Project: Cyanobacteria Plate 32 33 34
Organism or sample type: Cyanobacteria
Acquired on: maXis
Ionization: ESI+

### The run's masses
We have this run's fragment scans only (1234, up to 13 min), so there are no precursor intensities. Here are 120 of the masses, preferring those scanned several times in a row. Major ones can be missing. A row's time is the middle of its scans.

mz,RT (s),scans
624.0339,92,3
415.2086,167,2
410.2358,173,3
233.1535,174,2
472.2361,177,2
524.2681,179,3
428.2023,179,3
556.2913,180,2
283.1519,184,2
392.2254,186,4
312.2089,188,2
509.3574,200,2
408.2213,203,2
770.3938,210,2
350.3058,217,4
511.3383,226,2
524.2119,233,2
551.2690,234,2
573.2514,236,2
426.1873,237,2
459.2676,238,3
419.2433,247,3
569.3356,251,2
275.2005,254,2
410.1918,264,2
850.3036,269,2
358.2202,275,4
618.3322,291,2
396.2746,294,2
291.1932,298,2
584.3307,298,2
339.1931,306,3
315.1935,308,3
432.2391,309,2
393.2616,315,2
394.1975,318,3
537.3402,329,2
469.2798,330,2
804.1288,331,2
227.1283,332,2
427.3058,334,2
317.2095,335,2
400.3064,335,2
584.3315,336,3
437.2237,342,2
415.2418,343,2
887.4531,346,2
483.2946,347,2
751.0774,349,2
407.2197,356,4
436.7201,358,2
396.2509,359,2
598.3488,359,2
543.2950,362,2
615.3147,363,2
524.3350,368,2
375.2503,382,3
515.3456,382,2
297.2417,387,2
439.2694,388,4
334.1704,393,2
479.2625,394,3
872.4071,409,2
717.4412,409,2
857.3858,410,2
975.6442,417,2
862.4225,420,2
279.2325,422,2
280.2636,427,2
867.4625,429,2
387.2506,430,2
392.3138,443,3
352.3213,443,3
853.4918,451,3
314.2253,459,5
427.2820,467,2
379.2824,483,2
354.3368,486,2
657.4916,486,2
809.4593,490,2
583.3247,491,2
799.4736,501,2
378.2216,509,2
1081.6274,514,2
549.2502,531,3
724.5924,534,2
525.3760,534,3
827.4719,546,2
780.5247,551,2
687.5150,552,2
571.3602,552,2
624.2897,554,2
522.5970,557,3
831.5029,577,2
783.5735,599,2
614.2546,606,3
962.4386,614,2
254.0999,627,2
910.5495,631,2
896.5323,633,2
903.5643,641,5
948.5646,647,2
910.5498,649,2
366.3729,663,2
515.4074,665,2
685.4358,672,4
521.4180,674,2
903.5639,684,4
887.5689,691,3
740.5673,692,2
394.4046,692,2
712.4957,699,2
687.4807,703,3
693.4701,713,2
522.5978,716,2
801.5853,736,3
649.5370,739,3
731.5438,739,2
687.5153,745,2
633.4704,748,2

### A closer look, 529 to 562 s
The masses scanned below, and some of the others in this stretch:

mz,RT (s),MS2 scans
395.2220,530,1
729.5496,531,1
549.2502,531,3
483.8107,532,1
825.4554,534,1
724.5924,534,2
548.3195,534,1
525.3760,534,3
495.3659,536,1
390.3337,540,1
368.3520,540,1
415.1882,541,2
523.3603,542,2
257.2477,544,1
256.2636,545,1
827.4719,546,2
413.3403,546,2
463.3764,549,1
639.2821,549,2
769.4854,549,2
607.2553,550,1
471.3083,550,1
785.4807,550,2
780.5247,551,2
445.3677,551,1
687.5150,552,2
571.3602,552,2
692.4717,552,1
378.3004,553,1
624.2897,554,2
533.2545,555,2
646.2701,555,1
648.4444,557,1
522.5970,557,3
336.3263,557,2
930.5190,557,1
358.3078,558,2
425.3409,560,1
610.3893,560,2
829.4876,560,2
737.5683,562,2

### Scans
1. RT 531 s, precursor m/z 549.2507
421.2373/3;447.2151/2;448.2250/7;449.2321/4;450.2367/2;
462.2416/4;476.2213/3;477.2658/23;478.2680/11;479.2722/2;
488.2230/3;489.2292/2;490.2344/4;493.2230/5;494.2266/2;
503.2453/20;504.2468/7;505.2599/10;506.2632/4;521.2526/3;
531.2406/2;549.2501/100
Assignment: Ion C33H33N4O4+, likely [M+H]+ of C33H32N4O4; structure open. Class: Tetrapyrroles and derivatives.
Possible structures for C33H32N4O4 [M+H]+ (probability): C=Cc1c(C)c2cc3nc4c5c6nc(cc7[nH]c(cc1[nH]2)c(C)c7CC)C(C)=C6C(=O)OC5(O)C(=O)CCC4C3C (10%) | C=CC1=C(C)c2cc3[nH]c(c4c5[nH]c(cc6nc(cc1n2)C(C)=C6CC)c(C)c5C(=O)OC4=O)C(CCC=O)C3C (in silico) (9%) | not listed (81%)
Peak formulas, by exact mass: 549.2501 C33H33N4O4+ precursor | 531.2406 C33H31N4O3+ loss of H2O | 521.2526 C32H33N4O3+ loss of CO | 505.2599 C32H33N4O2+ loss of CO2 | 503.2453 C32H31N4O2+ loss of CH2O2 | 493.2230 C30H29N4O3+ loss of C3H4O | 489.2292 C31H29N4O2+ loss of C2H4O2 | 477.2658 C31H33N4O+ loss of C2O3 | 476.2213 C32H30NO3+ loss of CH3N3O | 449.2321 C29H29N4O+

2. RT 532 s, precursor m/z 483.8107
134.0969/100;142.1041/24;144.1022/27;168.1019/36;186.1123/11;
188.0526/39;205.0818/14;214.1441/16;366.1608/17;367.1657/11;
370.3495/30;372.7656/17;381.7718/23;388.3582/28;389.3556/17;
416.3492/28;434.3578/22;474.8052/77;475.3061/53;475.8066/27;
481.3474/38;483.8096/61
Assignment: Low-mass fragments fit 144.1022 C7H14NO2+, 134.0969 C9H12N+.

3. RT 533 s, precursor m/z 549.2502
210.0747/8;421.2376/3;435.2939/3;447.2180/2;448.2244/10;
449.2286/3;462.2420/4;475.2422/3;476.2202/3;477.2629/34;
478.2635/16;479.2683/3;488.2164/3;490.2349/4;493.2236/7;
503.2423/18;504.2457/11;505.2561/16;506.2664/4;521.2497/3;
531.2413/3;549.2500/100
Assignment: Ion C33H33N4O4+, likely [M+H]+ of C33H32N4O4; structure open. Class: Tetrapyrroles and derivatives.
Possible structures for C33H32N4O4 [M+H]+ (probability): C=Cc1c(C)c2cc3nc4c5c6nc(cc7[nH]c(cc1[nH]2)c(C)c7CC)C(C)=C6C(=O)OC5(O)C(=O)CCC4C3C (10%) | C=CC1=C(C)c2cc3[nH]c(c4c5[nH]c(cc6nc(cc1n2)C(C)=C6CC)c(C)c5C(=O)OC4=O)C(CCC=O)C3C (in silico) (9%) | not listed (81%)
Peak formulas, by exact mass: 549.2500 C33H33N4O4+ precursor | 531.2413 C33H31N4O3+ loss of H2O | 505.2561 C32H33N4O2+ loss of CO2 | 503.2423 C32H31N4O2+ loss of CH2O2 | 493.2236 C30H29N4O3+ loss of C3H4O | 477.2629 C31H33N4O+ loss of C2O3 | 476.2202 C32H30NO3+ loss of CH3N3O | 462.2420 C32H32NO2+ loss of CHN3O2 | 447.2180 C29H27N4O+

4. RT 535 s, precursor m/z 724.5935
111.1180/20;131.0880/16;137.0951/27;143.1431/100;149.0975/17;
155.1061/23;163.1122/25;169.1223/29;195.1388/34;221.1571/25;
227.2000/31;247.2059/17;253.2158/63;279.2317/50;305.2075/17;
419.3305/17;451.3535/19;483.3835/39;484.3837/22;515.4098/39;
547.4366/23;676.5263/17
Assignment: Low-mass fragments fit 163.1122 C11H15O+.

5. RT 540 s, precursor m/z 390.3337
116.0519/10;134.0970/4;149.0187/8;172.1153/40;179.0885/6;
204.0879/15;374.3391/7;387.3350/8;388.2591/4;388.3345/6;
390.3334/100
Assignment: Composition C23H45NNaO2+; not identified further. Another ion of the same compound would help confirm this.

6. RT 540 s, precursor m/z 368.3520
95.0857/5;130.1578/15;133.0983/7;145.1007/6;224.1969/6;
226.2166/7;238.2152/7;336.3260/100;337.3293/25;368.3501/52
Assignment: Ion C23H46NO2+, likely [M+H]+ of C23H45NO2; structure open. Class: Fatty Acyls.
Peak formulas, by exact mass: 368.3501 C23H46NO2+ precursor | 336.3260 C22H42NO+ loss of CH4O | 238.2152 C15H28NO+ | 226.2166 C14H28NO+ | 145.1007 C11H13+ | 95.0857 C7H11+

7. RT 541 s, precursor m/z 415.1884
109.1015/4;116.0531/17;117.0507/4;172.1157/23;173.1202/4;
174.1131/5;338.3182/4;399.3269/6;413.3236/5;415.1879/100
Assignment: Best ion formula, uncertain: C18H36N2NaOS3+. Another ion of the same compound would help confirm this.
Peak formulas, by exact mass: 415.1879 C18H36N2NaOS3+ precursor | 172.1157 C9H18NS+ | 116.0531 C5H10NS+ | 109.1015 C8H13+

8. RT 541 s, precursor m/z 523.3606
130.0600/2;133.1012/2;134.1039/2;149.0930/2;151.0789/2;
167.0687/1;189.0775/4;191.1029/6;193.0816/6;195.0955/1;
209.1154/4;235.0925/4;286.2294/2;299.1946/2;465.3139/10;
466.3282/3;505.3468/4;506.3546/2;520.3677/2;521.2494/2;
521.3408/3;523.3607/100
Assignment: Precursor loses H2O to 505.3468. Low-mass fragments fit 133.1012 C10H13+.

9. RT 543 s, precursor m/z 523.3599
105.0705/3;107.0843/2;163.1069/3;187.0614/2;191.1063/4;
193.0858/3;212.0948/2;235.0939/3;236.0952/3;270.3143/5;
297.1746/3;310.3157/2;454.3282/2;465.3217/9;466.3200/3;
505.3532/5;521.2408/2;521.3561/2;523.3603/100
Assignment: Low-mass fragments fit 163.1069 C6H15N2O3+, 105.0705 C8H9+.

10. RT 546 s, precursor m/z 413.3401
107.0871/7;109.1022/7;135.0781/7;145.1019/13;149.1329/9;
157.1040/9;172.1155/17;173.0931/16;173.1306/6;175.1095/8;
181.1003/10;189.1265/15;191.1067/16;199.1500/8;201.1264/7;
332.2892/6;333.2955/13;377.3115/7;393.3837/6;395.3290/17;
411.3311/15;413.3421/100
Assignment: Best ion formula, uncertain: C28H45O2+.

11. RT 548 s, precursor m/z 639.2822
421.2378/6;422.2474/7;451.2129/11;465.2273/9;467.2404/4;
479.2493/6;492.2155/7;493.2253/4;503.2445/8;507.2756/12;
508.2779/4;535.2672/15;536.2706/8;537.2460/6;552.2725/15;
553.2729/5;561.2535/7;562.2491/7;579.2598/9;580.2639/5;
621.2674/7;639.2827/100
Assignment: Best ion formula, uncertain: C36H39N4O7+.
Peak formulas, by exact mass: 639.2827 C36H39N4O7+ precursor | 621.2674 C36H37N4O6+ loss of H2O | 580.2639 C34H36N4O5+• | 579.2598 C34H35N4O5+ loss of C2H4O2 | 562.2491 C35H34N2O5+• | 467.2404 C28H35O6+ | 422.2474 C30H32NO+

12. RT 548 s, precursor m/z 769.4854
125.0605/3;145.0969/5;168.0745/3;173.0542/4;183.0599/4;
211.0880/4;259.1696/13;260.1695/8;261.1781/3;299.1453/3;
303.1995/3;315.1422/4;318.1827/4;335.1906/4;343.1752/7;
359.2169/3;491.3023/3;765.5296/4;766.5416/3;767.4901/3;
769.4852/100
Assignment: Low-mass fragments fit 145.0969 C6H13N2O2+, 125.0605 C7H9O2+.

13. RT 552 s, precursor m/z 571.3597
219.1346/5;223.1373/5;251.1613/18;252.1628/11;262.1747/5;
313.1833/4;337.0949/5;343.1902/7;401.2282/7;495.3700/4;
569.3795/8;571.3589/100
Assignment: Ion C32H52NaO7+, likely [M+Na]+ of C32H52O7; structure open. A better scan would help confirm this.
Peak formulas, by exact mass: 571.3589 C32H52NaO7+ precursor | 495.3700 C29H51O6+ loss of C3HNaO | 401.2282 C22H34NaO5+ | 343.1902 C21H27O4+ | 251.1613 C13H24NaO3+ | 219.1346 C12H20NaO2+

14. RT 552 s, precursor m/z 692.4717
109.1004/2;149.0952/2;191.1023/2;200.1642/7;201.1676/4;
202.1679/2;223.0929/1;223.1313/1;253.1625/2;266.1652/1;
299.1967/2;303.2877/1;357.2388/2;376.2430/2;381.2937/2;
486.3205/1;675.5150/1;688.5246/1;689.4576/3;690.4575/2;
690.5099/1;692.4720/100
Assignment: Not annotated.

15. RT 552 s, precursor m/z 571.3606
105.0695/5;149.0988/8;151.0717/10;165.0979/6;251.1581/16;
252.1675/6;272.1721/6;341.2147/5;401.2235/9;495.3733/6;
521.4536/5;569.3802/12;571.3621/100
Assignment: Composition C32H52NaO7+; not identified further. A better scan would help confirm this.

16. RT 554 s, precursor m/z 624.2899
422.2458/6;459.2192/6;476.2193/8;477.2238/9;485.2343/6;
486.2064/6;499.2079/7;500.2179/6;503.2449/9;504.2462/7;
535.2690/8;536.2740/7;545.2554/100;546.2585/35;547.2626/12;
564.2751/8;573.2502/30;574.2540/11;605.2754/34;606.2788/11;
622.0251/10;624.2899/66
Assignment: Ranked ion formulas (unconfirmed): C31H47NO10P+, score 0.84. If right, neutral C31H46NO10P, [M+H]+. If C31H47NO10P+: peaks explained: 564.2751 C29H43NO8P+, 499.2079 C24H36O9P+, 476.2193 C25H35NO6P+.

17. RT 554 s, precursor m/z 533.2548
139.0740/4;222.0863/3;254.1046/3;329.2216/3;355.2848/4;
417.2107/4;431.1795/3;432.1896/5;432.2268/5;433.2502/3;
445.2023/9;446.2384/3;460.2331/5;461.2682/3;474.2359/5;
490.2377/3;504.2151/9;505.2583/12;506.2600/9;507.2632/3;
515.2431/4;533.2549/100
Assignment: Precursor loses H2O to 515.2431, CO to 505.2583.

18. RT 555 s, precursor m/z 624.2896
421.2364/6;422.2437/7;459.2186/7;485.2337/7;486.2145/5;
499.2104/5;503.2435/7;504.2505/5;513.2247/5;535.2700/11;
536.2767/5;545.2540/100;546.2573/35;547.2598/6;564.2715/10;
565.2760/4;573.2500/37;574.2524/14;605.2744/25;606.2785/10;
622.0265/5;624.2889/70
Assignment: Formula C35H35F2N7O2 ([M+H]+), rings plus double bonds: 21. No structure assigned.
Peak formulas, by exact mass: 624.2889 C35H36F2N7O2+ precursor | 605.2744 C35H33F2N7O+• | 573.2500 C35H32FN5O2+• | 564.2715 C33H32F2N7+ loss of C2H4O2 | 536.2767 C31H34N7O2+ loss of C4H2F2 | 513.2247 C33H29N4O2+ | 503.2435 C32H31N4O2+ | 499.2104 C32H27N4O2+ | 486.2145 C32H28N3O2+ | 422.2437 C23H29FN7+

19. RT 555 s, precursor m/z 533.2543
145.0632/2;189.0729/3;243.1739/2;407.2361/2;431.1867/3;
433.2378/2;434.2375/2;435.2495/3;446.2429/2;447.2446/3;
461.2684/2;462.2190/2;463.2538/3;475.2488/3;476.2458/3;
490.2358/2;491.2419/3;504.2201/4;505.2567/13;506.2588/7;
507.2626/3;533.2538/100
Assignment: Precursor loses CO to 505.2567, C2H2O to 491.2419.

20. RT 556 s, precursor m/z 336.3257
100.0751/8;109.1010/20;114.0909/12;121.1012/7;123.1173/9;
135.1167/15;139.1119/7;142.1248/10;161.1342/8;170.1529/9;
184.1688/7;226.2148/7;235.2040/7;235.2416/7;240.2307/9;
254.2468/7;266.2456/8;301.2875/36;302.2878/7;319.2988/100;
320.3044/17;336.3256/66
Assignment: Composition C22H42NO+; not identified further.
Peak formulas, by exact mass: 336.3256 C22H42NO+ precursor | 319.2988 C22H39O+ loss of NH3 | 301.2875 C22H37+ loss of H2O + NH3 | 254.2468 C16H32NO+ loss of C6H10 | 240.2307 C15H30NO+ loss of C7H12 | 235.2416 C17H31+ | 235.2040 C16H27O+ | 184.1688 C11H22NO+ | 170.1529 C10H20NO+ | 139.1119 C9H15O+ | 135.1167 C10H15+ | 123.1173 C9H15+ | 121.1012 C9H13+ | 114.0909 C6H12NO+ | 109.1010 C8H13+ | 100.0751 C5H10NO+

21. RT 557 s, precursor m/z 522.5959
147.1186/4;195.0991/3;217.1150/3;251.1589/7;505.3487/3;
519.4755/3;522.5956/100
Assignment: Best ion formula, uncertain: C36H76N+. A better scan would help confirm this.

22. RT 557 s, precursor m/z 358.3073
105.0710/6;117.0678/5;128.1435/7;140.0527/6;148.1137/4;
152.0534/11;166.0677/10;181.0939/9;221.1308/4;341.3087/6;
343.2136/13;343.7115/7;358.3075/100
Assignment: Best ion formula, uncertain: C22H41NNaO+. Another ion of the same compound would help confirm this.

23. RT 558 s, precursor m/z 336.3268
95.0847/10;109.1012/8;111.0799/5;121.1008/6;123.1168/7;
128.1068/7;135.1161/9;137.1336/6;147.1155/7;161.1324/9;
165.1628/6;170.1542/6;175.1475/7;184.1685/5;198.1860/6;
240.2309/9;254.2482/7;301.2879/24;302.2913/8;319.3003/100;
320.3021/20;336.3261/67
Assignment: Best ion formula, uncertain: C22H42NO+.
Peak formulas, by exact mass: 336.3261 C22H42NO+ precursor | 319.3003 C22H39O+ loss of NH3 | 301.2879 C22H37+ loss of H2O + NH3 | 254.2482 C16H32NO+ loss of C6H10 | 240.2309 C15H30NO+ loss of C7H12 | 198.1860 C12H24NO+ | 184.1685 C11H22NO+ | 175.1475 C13H19+ | 170.1542 C10H20NO+ | 165.1628 C12H21+ | 161.1324 C12H17+ | 135.1161 C10H15+ | 128.1068 C7H14NO+ | 123.1168 C9H15+ | 121.1008 C9H13+ | 111.0799 C7H11O+ | 109.1012 C8H13+ | 95.0847 C7H11+

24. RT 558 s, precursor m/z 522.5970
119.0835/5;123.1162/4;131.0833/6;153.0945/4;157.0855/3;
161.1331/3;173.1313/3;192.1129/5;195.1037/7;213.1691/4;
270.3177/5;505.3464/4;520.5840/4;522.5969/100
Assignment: Best ion formula, uncertain: C36H76N+.

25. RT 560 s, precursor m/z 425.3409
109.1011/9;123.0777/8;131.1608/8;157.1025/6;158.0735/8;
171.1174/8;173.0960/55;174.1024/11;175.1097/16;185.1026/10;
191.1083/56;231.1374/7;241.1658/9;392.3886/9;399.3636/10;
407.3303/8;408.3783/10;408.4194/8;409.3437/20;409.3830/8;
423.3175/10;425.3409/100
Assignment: Composition C29H45O2+; not identified further.

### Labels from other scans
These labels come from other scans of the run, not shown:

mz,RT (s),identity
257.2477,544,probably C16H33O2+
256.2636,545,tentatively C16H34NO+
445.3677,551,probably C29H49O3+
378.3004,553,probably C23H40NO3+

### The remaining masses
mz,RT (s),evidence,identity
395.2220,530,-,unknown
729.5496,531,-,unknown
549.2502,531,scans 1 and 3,probably C33H32N4O4 [M+H]+
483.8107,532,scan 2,unknown
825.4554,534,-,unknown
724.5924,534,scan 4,unknown
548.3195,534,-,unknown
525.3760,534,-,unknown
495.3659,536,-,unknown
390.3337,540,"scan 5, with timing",probably [M+Na]+ of the molecule that gives 368.3520 (C23H45NO2)
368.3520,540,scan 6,probably C23H45NO2 [M+H]+
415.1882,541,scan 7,tentatively C18H36N2NaOS3+
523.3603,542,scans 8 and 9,unknown
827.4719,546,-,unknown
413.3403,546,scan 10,tentatively C28H45O2+
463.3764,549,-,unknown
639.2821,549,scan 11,tentatively C36H39N4O7+
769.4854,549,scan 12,unknown
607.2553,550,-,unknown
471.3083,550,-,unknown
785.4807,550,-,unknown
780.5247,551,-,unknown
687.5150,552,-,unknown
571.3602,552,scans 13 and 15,probably C32H52O7 [M+Na]+
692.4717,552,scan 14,unknown
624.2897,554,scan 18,probably C35H35F2N7O2 [M+H]+
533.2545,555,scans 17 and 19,unknown
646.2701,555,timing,probably [M+Na]+ of the molecule that gives 624.2897 (C35H35F2N7O2)
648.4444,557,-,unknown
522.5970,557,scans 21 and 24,tentatively C36H76N+
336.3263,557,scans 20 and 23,C22H42NO+
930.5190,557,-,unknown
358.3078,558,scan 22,tentatively C22H41NNaO+
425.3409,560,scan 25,probably C29H45O2+
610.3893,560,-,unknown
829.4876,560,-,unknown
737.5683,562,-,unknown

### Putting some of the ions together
- At 540 s, 2 masses probably come from one molecule, C23H45NO2: 368.3520 [M+H]+ and 390.3337 [M+Na]+.
- At 554 s, 2 masses probably come from one molecule, C35H35F2N7O2: 624.2897 [M+H]+ and 646.2701 [M+Na]+.